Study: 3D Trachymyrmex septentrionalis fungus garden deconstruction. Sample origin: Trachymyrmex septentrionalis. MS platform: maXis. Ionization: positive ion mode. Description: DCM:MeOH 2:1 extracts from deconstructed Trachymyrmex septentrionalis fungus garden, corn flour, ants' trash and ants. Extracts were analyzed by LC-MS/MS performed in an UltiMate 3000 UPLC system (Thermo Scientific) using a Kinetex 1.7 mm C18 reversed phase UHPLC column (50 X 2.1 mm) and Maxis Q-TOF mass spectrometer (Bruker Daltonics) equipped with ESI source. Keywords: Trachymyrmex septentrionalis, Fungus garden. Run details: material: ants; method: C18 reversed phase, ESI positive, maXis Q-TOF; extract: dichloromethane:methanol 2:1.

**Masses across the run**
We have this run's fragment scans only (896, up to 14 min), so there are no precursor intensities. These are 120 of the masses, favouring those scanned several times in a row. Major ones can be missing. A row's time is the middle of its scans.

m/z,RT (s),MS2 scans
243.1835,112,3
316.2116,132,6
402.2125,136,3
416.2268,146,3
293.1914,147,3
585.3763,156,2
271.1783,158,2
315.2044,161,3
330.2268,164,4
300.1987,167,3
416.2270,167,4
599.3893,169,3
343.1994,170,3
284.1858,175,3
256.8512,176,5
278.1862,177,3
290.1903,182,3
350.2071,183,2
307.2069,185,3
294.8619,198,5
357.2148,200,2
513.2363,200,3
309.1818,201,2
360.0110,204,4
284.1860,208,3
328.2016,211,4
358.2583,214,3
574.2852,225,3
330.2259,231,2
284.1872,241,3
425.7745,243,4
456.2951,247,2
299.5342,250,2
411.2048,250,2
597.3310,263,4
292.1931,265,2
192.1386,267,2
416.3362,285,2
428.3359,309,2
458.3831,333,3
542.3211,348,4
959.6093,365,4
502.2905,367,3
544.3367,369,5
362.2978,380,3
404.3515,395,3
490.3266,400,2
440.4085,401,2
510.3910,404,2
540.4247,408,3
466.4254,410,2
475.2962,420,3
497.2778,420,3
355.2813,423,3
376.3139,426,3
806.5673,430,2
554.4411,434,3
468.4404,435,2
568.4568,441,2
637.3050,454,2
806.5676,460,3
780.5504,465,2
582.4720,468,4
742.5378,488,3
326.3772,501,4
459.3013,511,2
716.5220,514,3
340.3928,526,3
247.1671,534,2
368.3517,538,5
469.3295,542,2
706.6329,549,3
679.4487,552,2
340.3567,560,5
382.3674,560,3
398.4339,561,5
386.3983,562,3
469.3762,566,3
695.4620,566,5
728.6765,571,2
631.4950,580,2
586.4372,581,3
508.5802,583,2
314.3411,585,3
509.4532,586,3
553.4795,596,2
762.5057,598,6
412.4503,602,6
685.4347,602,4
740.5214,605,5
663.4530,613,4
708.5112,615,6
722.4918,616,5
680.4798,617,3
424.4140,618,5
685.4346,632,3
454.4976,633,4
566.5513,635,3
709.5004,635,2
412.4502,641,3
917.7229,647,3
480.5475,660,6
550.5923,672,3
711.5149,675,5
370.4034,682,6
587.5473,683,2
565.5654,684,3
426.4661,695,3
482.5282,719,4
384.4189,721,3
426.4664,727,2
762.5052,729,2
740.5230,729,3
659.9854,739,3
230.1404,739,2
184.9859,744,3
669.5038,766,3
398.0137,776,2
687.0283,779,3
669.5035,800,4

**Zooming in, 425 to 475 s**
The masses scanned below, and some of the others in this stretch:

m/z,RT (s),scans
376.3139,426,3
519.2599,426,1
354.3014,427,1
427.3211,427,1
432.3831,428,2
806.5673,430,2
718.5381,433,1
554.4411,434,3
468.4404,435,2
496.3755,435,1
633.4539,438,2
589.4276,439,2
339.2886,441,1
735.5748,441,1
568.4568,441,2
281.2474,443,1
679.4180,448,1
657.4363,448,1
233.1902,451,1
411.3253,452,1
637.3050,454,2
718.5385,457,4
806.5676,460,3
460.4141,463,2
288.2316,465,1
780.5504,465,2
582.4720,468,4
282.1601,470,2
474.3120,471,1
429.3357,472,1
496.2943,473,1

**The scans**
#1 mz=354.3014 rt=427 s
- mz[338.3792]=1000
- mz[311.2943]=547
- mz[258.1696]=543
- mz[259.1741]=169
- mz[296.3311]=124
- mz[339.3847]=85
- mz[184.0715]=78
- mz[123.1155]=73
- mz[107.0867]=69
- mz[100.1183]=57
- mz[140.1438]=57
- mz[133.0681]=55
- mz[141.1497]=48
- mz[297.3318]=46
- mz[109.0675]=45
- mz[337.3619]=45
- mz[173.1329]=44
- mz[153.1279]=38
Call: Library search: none. No confident formula. Low-mass fragments fit 140.1438 C9H18N+, 107.0867 C8H11+.

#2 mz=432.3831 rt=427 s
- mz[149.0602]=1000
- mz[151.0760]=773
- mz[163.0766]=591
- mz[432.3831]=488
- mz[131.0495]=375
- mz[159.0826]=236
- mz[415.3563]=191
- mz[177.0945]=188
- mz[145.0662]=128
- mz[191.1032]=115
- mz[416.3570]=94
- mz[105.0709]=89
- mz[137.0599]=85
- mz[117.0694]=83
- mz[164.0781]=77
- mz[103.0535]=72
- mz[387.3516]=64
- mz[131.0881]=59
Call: Tentative composition C28H50NO2+. (p = 0.82). Likely class: Carboxylic acids and derivatives.
Assigned peaks: 432.3831 C28H50NO2+ (precursor); 415.3563 C28H47O2+ (loss of NH3); 163.0766 C10H11O2+; 151.0760 C9H11O2+; 149.0602 C9H9O2+; 145.0662 C10H9O+; 137.0599 C8H9O2+; 131.0495 C9H7O+; 117.0694 C9H9+; 105.0709 C8H9+; 103.0535 C8H7+

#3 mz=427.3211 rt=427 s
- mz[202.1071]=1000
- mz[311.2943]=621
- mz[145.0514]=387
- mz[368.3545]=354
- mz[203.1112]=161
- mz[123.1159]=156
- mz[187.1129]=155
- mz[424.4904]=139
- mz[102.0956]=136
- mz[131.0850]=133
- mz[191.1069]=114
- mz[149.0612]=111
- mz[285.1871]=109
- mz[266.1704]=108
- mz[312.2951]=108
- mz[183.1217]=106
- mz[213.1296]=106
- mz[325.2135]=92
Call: Tentative composition C28H43O3+. A better scan would help confirm this. Some main peaks are unassigned, so the spectrum may be mixed.

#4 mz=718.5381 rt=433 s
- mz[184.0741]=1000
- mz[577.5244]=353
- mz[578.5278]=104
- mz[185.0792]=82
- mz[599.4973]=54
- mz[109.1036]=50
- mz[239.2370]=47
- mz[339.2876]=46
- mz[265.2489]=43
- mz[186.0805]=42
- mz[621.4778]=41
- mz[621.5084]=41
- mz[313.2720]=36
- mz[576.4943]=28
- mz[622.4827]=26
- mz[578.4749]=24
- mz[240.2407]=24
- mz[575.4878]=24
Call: The ion is C39H77NO8P+. (p = 1.00). Likely class: Glycerophospholipids.
Assigned peaks: 577.5244 C37H69O4+; 239.2370 C16H31O+; 184.0741 C5H15NO4P+

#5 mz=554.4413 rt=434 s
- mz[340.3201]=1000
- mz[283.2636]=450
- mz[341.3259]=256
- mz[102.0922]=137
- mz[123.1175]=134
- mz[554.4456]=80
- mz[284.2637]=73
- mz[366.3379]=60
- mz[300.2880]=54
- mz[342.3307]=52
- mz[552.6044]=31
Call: The ion is C32H60NO6+. (p = 0.96). Likely class: Fatty Acyls.
Assigned peaks: 554.4456 C32H60NO6+ (precursor); 366.3379 C23H44NO2+; 340.3201 C21H42NO2+; 283.2636 C18H35O2+; 123.1175 C9H15+; 102.0922 C5H12NO+

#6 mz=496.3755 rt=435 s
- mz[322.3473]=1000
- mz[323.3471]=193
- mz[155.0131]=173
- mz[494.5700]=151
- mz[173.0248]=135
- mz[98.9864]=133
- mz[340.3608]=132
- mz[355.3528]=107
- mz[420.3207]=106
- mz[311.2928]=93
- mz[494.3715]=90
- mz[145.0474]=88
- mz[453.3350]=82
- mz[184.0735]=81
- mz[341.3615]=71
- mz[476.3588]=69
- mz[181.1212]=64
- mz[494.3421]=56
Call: The ion is C25H55NO6P+. (p = 0.99). Likely class: Glycerophospholipids.
Assigned peaks: 453.3350 C23H50O6P+ (loss of C2H5N); 340.3608 C22H46NO+; 322.3473 C22H44N+; 184.0735 C5H15NO4P+

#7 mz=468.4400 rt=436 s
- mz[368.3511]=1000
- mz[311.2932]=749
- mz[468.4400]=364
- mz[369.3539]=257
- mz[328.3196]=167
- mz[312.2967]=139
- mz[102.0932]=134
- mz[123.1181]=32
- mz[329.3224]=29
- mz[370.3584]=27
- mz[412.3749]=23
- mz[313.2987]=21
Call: [M+H]+ of C29H57NO3; a weak lead is CCCCCCCCCCCCCCCCCC(=O)OCCN1C(C)(C)CC(O)CC1(C)C or something close to it. (p = 0.63).
Assigned peaks: 468.4400 C29H58NO3+ (precursor); 368.3511 C23H46NO2+; 311.2932 C20H39O2+

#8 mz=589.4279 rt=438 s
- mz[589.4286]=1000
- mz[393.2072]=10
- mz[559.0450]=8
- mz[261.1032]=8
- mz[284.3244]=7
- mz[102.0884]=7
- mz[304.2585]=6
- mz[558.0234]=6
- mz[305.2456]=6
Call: Tentative composition C30H62NaO9+.

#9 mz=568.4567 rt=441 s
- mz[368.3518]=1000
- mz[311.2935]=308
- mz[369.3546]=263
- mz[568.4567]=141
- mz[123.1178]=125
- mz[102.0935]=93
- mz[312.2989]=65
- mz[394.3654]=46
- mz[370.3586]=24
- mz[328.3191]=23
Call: Ion C33H62NO6+, likely [M+H]+ of C33H61NO6; structure open. (p = 0.85).
Assigned peaks: 568.4567 C33H62NO6+ (precursor); 368.3518 C23H46NO2+; 311.2935 C20H39O2+; 123.1178 C9H15+
Structure candidates for C33H61NO6 [M+H]+, most likely first: 21% CCCCCCCCCCCCCCCCCC(=O)OCCN1C(C)(C)CC(OC(=O)CCC(=O)O)CC1(C)C (in silico); 79% other

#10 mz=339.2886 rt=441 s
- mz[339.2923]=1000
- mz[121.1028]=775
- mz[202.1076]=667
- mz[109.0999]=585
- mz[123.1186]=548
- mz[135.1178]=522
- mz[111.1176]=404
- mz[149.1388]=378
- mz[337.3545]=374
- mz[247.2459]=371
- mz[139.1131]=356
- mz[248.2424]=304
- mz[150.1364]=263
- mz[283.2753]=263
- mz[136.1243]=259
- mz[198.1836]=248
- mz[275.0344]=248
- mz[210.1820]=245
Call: The ion is C21H39O3+.

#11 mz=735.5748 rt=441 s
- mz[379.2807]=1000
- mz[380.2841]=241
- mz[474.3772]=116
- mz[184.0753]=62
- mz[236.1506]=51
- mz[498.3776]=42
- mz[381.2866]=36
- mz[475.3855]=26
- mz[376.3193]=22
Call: The ion is C42H80NaO8+. (p = 0.95). Likely class: Glycerolipids.
Assigned peaks: 379.2807 C21H40NaO4+

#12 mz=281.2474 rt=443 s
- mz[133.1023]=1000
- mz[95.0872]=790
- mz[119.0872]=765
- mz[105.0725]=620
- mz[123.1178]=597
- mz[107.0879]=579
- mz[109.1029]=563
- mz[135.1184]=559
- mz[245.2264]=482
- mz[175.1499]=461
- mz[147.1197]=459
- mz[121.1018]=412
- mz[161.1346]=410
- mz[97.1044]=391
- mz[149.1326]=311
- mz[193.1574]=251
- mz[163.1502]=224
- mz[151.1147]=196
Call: The ion is C18H33O2+. This ion alone may not settle the call. Some main peaks are unassigned, so the spectrum may be mixed.

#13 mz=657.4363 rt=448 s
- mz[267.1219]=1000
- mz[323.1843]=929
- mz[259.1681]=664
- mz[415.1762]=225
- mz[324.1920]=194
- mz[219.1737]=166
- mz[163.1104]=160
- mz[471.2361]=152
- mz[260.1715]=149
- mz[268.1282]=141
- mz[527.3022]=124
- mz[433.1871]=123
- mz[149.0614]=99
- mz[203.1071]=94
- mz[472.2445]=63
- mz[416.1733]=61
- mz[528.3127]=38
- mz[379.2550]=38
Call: Tentatively CC(C)(C)c1cc(CCC(=O)OCC(CO)(CO)COC(=O)CCc2cc(C(C)(C)C)c(O)c(C(C)(C)C)c2)cc(C(C)(C)C)c1O (C39H60O8, [M+H]+). (p = 0.63). Likely class: Benzene and substituted derivatives.
Assigned peaks: 527.3022 C31H43O7+; 471.2361 C27H35O7+; 433.1871 C23H29O8+; 415.1762 C23H27O7+; 324.1920 C18H28O5+•; 323.1843 C18H27O5+; 267.1219 C14H19O5+; 219.1737 C15H23O+; 203.1071 C13H15O2+; 149.0614 C9H9O2+
Structure candidates for C39H60O8 [M+H]+, most likely first: 63% CC(C)(C)c1cc(CCC(=O)OCC(CO)(CO)COC(=O)CCc2cc(C(C)(C)C)c(O)c(C(C)(C)C)c2)cc(C(C)(C)C)c1O; 7% CC(C)(C)c1cc(CCC(=O)OCC(C)(COC(=O)CCc2cc(C(C)(C)C)c(O)c(C(C)(C)C)c2)C(O)O)cc(C(C)(C)C)c1O; 30% other

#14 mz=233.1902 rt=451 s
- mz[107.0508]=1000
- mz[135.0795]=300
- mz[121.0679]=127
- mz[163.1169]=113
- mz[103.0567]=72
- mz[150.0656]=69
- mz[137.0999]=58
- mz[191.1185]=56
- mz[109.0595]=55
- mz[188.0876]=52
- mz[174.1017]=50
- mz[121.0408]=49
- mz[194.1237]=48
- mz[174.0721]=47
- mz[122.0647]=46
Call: Tentative composition C16H25O+. The call may need more than this one scan. (p = 0.84).
Assigned peaks: 107.0508 C7H7O+

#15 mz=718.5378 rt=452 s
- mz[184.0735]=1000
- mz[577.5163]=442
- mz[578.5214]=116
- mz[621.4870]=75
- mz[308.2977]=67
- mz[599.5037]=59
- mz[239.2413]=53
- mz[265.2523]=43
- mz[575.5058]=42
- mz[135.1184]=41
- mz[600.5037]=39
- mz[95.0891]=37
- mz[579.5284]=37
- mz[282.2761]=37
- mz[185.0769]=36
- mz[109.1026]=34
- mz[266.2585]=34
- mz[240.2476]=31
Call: The ion is C39H77NO8P+. (p = 1.00). Likely class: Glycerophospholipids.
Assigned peaks: 621.4870 C34H70O7P+ (loss of C5H7NO); 575.5058 C37H67O4+; 308.2977 C20H38NO+; 265.2523 C18H33O+; 184.0735 C5H15NO4P+; 135.1184 C10H15+

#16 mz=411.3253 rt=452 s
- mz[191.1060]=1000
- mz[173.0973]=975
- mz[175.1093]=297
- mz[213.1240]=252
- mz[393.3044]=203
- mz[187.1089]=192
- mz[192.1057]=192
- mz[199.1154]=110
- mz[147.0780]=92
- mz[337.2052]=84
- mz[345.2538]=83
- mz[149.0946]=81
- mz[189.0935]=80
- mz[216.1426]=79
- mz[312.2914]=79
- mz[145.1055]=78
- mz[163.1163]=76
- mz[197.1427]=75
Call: The ion is C28H43O2+. (p = 1.00).
Assigned peaks: 191.1060 C12H15O2+; 173.0973 C12H13O+

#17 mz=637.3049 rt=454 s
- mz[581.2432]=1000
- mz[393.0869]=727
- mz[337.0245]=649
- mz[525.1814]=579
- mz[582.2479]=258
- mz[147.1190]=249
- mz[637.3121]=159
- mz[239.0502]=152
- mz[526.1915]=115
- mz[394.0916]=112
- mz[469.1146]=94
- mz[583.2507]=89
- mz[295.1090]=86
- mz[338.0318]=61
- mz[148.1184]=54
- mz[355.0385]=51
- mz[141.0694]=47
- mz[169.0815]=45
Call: Tentative composition C33H51O8P2+. (p = 0.58).
Assigned peaks: 637.3121 C33H51O8P2+ (precursor); 581.2432 C29H43O8P2+ (loss of C4H8); 526.1915 C25H36O8P2+•; 525.1814 C25H35O8P2+; 393.0869 C15H23O8P2+; 337.0245 C11H15O8P2+; 141.0694 C11H9+
Structure candidates for C33H50O8P2 [M+H]+, most likely first: 47% CC(C)(C)c1ccc(OP2(=O)OCC3(CO2)COP(=O)(Oc2ccc(C(C)(C)C)cc2C(C)(C)C)OC3)c(C(C)(C)C)c1; 53% other

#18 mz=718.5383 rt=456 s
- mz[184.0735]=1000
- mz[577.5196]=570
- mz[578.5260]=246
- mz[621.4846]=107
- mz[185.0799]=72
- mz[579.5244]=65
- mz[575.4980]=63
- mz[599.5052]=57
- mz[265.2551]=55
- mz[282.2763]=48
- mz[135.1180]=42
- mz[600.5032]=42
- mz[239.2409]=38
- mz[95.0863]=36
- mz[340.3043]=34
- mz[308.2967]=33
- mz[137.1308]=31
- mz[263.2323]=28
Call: The ion is C39H77NO8P+. (p = 1.00).
Assigned peaks: 621.4846 C34H70O7P+ (loss of C5H7NO); 600.5032 C38H66NO4+; 578.5260 C33H73NO4P+; 577.5196 C37H69O4+; 265.2551 C18H33O+; 184.0735 C5H15NO4P+; 135.1180 C10H15+

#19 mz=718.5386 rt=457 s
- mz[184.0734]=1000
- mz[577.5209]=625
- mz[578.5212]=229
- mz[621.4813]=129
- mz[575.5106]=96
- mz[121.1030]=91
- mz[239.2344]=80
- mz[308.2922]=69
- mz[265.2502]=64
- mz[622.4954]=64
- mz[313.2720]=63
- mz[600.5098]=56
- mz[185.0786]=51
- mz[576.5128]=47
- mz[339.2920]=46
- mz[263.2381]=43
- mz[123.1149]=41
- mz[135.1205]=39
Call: The ion is C39H77NO8P+. (p = 1.00). Likely class: Glycerophospholipids.
Assigned peaks: 600.5098 C35H71NO4P+; 577.5209 C37H69O4+; 339.2920 C21H39O3+; 263.2381 C18H31O+; 184.0734 C5H15NO4P+

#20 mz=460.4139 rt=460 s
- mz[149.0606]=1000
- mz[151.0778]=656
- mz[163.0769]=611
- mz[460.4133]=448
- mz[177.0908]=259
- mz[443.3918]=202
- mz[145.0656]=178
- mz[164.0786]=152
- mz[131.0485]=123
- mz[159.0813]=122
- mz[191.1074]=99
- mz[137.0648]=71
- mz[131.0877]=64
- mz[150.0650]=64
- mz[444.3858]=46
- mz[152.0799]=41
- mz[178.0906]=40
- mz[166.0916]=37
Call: Tentative composition C30H54NO2+. (p = 0.83).
Assigned peaks: 460.4133 C30H54NO2+ (precursor); 444.3858 C29H50NO2+ (loss of CH4); 443.3918 C30H51O2+ (loss of NH3); 191.1074 C12H15O2+; 177.0908 C11H13O2+; 163.0769 C10H11O2+; 159.0813 C11H11O+; 149.0606 C9H9O2+; 145.0656 C10H9O+; 131.0485 C9H7O+

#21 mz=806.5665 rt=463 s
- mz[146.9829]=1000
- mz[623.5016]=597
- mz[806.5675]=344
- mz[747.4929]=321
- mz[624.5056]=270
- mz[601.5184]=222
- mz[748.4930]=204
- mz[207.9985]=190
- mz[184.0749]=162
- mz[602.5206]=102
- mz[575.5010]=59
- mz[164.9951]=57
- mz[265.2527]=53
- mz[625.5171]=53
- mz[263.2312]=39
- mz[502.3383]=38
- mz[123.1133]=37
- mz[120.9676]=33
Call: Tentative composition C44H82NNaO8P+. (p = 0.74). Likely class: Glycerophospholipids.
Assigned peaks: 806.5675 C44H82NNaO8P+ (precursor); 748.4930 C40H72NNaO8P+ (loss of C4H10); 747.4929 C41H73NaO8P+ (loss of C3H9N); 207.9985 C3H8NNaO6P+; 146.9829 C2H5NaO4P+

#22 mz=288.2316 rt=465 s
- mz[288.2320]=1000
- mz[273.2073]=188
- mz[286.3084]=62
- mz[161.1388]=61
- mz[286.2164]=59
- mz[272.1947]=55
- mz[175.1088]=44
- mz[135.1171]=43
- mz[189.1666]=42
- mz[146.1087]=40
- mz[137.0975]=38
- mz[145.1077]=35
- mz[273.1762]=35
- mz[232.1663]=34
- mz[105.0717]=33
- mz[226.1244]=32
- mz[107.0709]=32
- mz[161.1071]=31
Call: Tentative composition C19H30NO+.

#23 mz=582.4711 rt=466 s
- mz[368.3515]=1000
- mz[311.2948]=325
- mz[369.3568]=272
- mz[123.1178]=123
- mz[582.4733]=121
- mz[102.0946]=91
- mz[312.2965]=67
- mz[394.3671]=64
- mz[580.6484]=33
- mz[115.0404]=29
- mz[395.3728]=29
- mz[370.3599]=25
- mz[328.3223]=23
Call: Tentative composition C34H64NO6+. A better scan would help confirm this. (p = 0.89).
Assigned peaks: 582.4733 C34H64NO6+ (precursor); 394.3671 C25H48NO2+; 368.3515 C23H46NO2+; 311.2948 C20H39O2+; 123.1178 C9H15+

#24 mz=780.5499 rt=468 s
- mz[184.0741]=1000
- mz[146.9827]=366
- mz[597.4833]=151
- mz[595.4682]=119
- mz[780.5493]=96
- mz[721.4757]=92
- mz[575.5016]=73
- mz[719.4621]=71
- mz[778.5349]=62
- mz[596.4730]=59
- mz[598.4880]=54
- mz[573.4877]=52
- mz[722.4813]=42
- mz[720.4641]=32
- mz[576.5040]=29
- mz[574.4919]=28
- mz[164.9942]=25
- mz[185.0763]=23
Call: Ion C44H79NO8P+, likely [M+H]+ of C44H78NO8P; structure open. (p = 0.93). Likely class: Glycerophospholipids.
Assigned peaks: 780.5493 C44H79NO8P+ (precursor); 595.4682 C32H68O7P+; 573.4877 C37H65O4+; 184.0741 C5H15NO4P+

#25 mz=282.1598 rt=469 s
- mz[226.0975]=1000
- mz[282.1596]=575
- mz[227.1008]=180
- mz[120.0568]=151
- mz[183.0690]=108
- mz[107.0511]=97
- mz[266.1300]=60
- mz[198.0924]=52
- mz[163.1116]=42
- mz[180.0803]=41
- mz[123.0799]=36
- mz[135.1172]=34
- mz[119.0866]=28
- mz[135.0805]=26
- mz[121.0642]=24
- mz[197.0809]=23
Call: Tentatively 2-(benzotriazol-2-yl)-6-tert-butyl-4-methylphenol, Cc1cc(-n2nc3ccccc3n2)c(O)c(C(C)(C)C)c1 (C17H19N3O, [M+H]+). (p = 0.54). Likely class: Azoles.
Assigned peaks: 282.1596 C17H20N3O+ (precursor); 266.1300 C16H16N3O+ (loss of CH4); 226.0975 C13H12N3O+ (loss of C4H8); 198.0924 C13H12NO+ (loss of C4H8N2); 183.0690 C12H9NO+•; 180.0803 C13H10N+; 163.1116 C11H15O+; 120.0568 C6H6N3+
Structure candidates for C17H19N3O [M+H]+, most likely first: 54% 2-(benzotriazol-2-yl)-6-tert-butyl-4-methylphenol, Cc1cc(-n2nc3ccccc3n2)c(O)c(C(C)(C)C)c1; 5% 2-(benzotriazol-2-yl)-6-tert-butyl-3-methylphenol, Cc1ccc(C(C)(C)C)c(O)c1-n1nc2ccccc2n1; 3% 2-(benzotriazol-2-yl)-4-tert-butyl-6-methylphenol, Cc1cc(C(C)(C)C)cc(-n2nc3ccccc3n2)c1O; 3% 2-(benzotriazol-2-yl)-5-tert-butyl-4-methylphenol, Cc1cc(-n2nc3ccccc3n2)c(O)cc1C(C)(C)C; 35% other

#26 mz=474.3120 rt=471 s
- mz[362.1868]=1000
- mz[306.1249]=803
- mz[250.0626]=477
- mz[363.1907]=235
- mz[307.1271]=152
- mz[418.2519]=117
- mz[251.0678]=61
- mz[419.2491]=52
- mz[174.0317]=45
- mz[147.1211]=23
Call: Tentative composition C28H45NO3P+. (p = 0.72). Likely class: Benzene and substituted derivatives.
Assigned peaks: 418.2519 C24H37NO3P+ (loss of C4H8); 362.1868 C20H29NO3P+; 306.1249 C16H21NO3P+; 250.0626 C12H13NO3P+; 174.0317 C6H9NO3P+
Structure candidates for C28H44NO3P [M+H]+, most likely first: 18% CC(C)(C)c1ccc(OP(N)(=O)Oc2ccc(C(C)(C)C)cc2C(C)(C)C)c(C(C)(C)C)c1 (in silico); 82% other

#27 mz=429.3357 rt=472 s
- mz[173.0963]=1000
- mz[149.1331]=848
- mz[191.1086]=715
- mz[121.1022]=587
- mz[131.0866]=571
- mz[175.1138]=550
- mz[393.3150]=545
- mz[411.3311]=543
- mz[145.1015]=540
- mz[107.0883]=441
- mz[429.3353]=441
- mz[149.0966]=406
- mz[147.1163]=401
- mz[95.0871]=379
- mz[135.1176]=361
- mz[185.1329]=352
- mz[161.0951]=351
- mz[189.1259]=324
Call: Ion C28H45O3+, likely [M+H]+ of C28H44O3; structure open. (p = 0.85).
Assigned peaks: 429.3353 C28H45O3+ (precursor); 393.3150 C28H41O+ (loss of 2 H2O); 191.1086 C12H15O2+; 185.1329 C14H17+; 173.0963 C12H13O+; 149.1331 C11H17+; 149.0966 C10H13O+; 147.1163 C11H15+; 145.1015 C11H13+; 135.1176 C10H15+; 131.0866 C10H11+; 121.1022 C9H13+; 95.0871 C7H11+

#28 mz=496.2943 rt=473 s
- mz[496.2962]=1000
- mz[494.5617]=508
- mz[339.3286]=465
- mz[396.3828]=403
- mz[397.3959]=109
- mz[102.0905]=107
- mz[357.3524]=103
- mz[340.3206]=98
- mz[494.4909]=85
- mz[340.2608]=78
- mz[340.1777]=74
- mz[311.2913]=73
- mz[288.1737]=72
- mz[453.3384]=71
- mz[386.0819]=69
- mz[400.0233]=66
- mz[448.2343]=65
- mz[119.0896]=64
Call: Tentative composition C28H44NNaO3P+. This ion alone may not settle the call.

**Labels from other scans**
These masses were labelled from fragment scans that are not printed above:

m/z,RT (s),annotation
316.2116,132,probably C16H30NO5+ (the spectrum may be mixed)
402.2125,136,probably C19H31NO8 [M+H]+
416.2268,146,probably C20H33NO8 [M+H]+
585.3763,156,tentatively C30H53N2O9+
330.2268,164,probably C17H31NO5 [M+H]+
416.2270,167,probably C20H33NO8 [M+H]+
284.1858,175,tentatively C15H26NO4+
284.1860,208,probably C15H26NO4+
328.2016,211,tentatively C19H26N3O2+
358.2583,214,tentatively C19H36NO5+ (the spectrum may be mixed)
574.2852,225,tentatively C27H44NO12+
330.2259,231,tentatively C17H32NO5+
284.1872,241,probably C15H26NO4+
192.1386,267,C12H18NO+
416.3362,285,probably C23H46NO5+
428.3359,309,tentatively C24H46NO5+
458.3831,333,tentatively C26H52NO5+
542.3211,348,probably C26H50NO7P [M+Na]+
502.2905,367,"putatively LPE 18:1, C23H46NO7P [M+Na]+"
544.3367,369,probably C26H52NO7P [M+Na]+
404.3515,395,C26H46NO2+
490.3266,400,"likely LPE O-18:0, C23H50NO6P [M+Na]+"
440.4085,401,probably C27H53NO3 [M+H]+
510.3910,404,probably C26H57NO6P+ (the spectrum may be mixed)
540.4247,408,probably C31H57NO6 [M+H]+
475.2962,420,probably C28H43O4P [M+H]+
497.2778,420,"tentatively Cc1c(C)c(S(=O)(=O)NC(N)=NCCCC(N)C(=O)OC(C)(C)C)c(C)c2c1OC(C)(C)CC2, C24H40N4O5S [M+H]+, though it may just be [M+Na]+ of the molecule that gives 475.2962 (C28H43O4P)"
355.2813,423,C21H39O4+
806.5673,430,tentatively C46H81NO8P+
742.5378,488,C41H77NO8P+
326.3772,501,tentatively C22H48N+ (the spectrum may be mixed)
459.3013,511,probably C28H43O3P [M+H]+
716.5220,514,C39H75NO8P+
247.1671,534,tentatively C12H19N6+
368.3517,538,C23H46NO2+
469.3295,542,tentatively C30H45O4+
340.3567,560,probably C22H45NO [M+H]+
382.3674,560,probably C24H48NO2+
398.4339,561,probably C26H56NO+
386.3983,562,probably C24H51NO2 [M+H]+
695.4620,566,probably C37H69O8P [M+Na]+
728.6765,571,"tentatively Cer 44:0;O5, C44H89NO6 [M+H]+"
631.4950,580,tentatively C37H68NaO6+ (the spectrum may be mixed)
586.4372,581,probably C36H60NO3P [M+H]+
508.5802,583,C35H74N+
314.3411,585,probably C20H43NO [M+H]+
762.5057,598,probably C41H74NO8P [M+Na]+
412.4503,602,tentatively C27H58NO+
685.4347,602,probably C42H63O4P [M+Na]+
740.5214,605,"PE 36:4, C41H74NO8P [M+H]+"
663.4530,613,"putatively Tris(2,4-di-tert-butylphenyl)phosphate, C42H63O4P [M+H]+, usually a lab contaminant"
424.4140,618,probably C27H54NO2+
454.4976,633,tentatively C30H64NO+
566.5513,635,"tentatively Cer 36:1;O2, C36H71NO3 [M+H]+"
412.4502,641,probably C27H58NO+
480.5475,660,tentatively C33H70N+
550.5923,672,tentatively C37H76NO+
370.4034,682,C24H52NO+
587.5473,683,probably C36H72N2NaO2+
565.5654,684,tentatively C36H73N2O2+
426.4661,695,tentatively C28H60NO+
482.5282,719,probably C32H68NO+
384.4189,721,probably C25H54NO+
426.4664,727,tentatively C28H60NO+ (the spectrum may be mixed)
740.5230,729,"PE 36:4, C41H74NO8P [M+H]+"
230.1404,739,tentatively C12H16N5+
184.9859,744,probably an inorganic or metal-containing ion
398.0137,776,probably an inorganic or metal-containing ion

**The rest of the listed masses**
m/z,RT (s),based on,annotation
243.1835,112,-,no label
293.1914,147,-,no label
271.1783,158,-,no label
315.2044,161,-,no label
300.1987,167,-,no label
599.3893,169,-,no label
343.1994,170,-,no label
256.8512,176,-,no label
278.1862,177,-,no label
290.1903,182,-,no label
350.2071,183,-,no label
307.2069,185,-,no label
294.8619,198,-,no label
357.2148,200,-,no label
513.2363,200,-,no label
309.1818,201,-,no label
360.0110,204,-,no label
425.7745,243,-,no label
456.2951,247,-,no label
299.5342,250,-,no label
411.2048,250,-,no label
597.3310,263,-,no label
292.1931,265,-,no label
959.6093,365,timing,probably [2M+H]+ of the molecule that gives 502.2905 (putatively LPE 18:1)
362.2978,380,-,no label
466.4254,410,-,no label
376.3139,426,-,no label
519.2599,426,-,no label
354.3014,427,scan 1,no label
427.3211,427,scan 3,tentatively C28H43O3+ (the spectrum may be mixed)
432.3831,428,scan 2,tentatively C28H50NO2+
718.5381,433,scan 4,C39H77NO8P+
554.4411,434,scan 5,C32H60NO6+
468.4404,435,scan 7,"tentatively CCCCCCCCCCCCCCCCCC(=O)OCCN1C(C)(C)CC(O)CC1(C)C or an isomer, C29H57NO3 [M+H]+, usually a lab contaminant"
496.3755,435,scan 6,C25H55NO6P+
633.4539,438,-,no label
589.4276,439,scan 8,tentatively C30H62NaO9+
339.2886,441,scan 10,probably C21H39O3+
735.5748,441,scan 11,C42H80NaO8+
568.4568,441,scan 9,probably C33H61NO6 [M+H]+
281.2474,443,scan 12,probably C18H33O2+ (the spectrum may be mixed)
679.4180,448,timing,"probably [M+Na]+ of the molecule that gives 657.4363 (C39H60O8), usually a lab contaminant"
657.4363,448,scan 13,"tentatively CC(C)(C)c1cc(CCC(=O)OCC(CO)(CO)COC(=O)CCc2cc(C(C)(C)C)c(O)c(C(C)(C)C)c2)cc(C(C)(C)C)c1O, C39H60O8 [M+H]+, usually a lab contaminant"
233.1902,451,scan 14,tentatively C16H25O+
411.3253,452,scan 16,C28H43O2+
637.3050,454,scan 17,tentatively C33H51O8P2+
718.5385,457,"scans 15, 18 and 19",C39H77NO8P+
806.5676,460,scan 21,tentatively C44H82NNaO8P+
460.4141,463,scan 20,tentatively C30H54NO2+
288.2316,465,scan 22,tentatively C19H30NO+
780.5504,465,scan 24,probably C44H78NO8P [M+H]+
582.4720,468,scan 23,tentatively C34H64NO6+
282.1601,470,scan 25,"tentatively 2-(benzotriazol-2-yl)-6-tert-butyl-4-methylphenol, C17H19N3O [M+H]+, usually a lab contaminant"
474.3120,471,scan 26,tentatively C28H45NO3P+
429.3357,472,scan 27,probably C28H44O3 [M+H]+
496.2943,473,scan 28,tentatively C28H44NNaO3P+
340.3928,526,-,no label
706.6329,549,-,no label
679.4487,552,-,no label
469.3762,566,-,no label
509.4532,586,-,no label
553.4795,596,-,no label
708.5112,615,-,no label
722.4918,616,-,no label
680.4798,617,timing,"probably [M+NH4]+ of the molecule that gives 663.4530 (putatively Tris(2,4-di-tert-butylphenyl)phosphate), usually a lab contaminant"
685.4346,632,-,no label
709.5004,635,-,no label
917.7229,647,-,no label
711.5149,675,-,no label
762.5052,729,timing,probably [M+Na]+ of the molecule that gives 740.5230 (PE 36:4)
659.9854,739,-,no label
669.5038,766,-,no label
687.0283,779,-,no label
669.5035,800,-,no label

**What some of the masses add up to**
- At 367 s, 2 masses probably come from one molecule, putatively LPE 18:1 (C23H46NO7P): 502.2905 [M+Na]+ and 959.6093 [2M+H]+.
- At 448 s, 2 masses probably come from one molecule, tentatively CC(C)(C)c1cc(CCC(=O)OCC(CO)(CO)COC(=O)CCc2cc(C(C)(C)C)c(O)c(C(C)(C)C)c2)cc(C(C)(C)C)c1O (C39H60O8), usually a lab contaminant: 657.4363 [M+H]+ and 679.4180 [M+Na]+.
- At 613 s, 2 masses probably come from one molecule, putatively Tris(2,4-di-tert-butylphenyl)phosphate (C42H63O4P), usually a lab contaminant: 663.4530 [M+H]+ and 680.4798 [M+NH4]+.
- At 729 s, 2 masses probably come from one molecule, PE 36:4 (C41H74NO8P): 740.5230 [M+H]+ and 762.5052 [M+Na]+.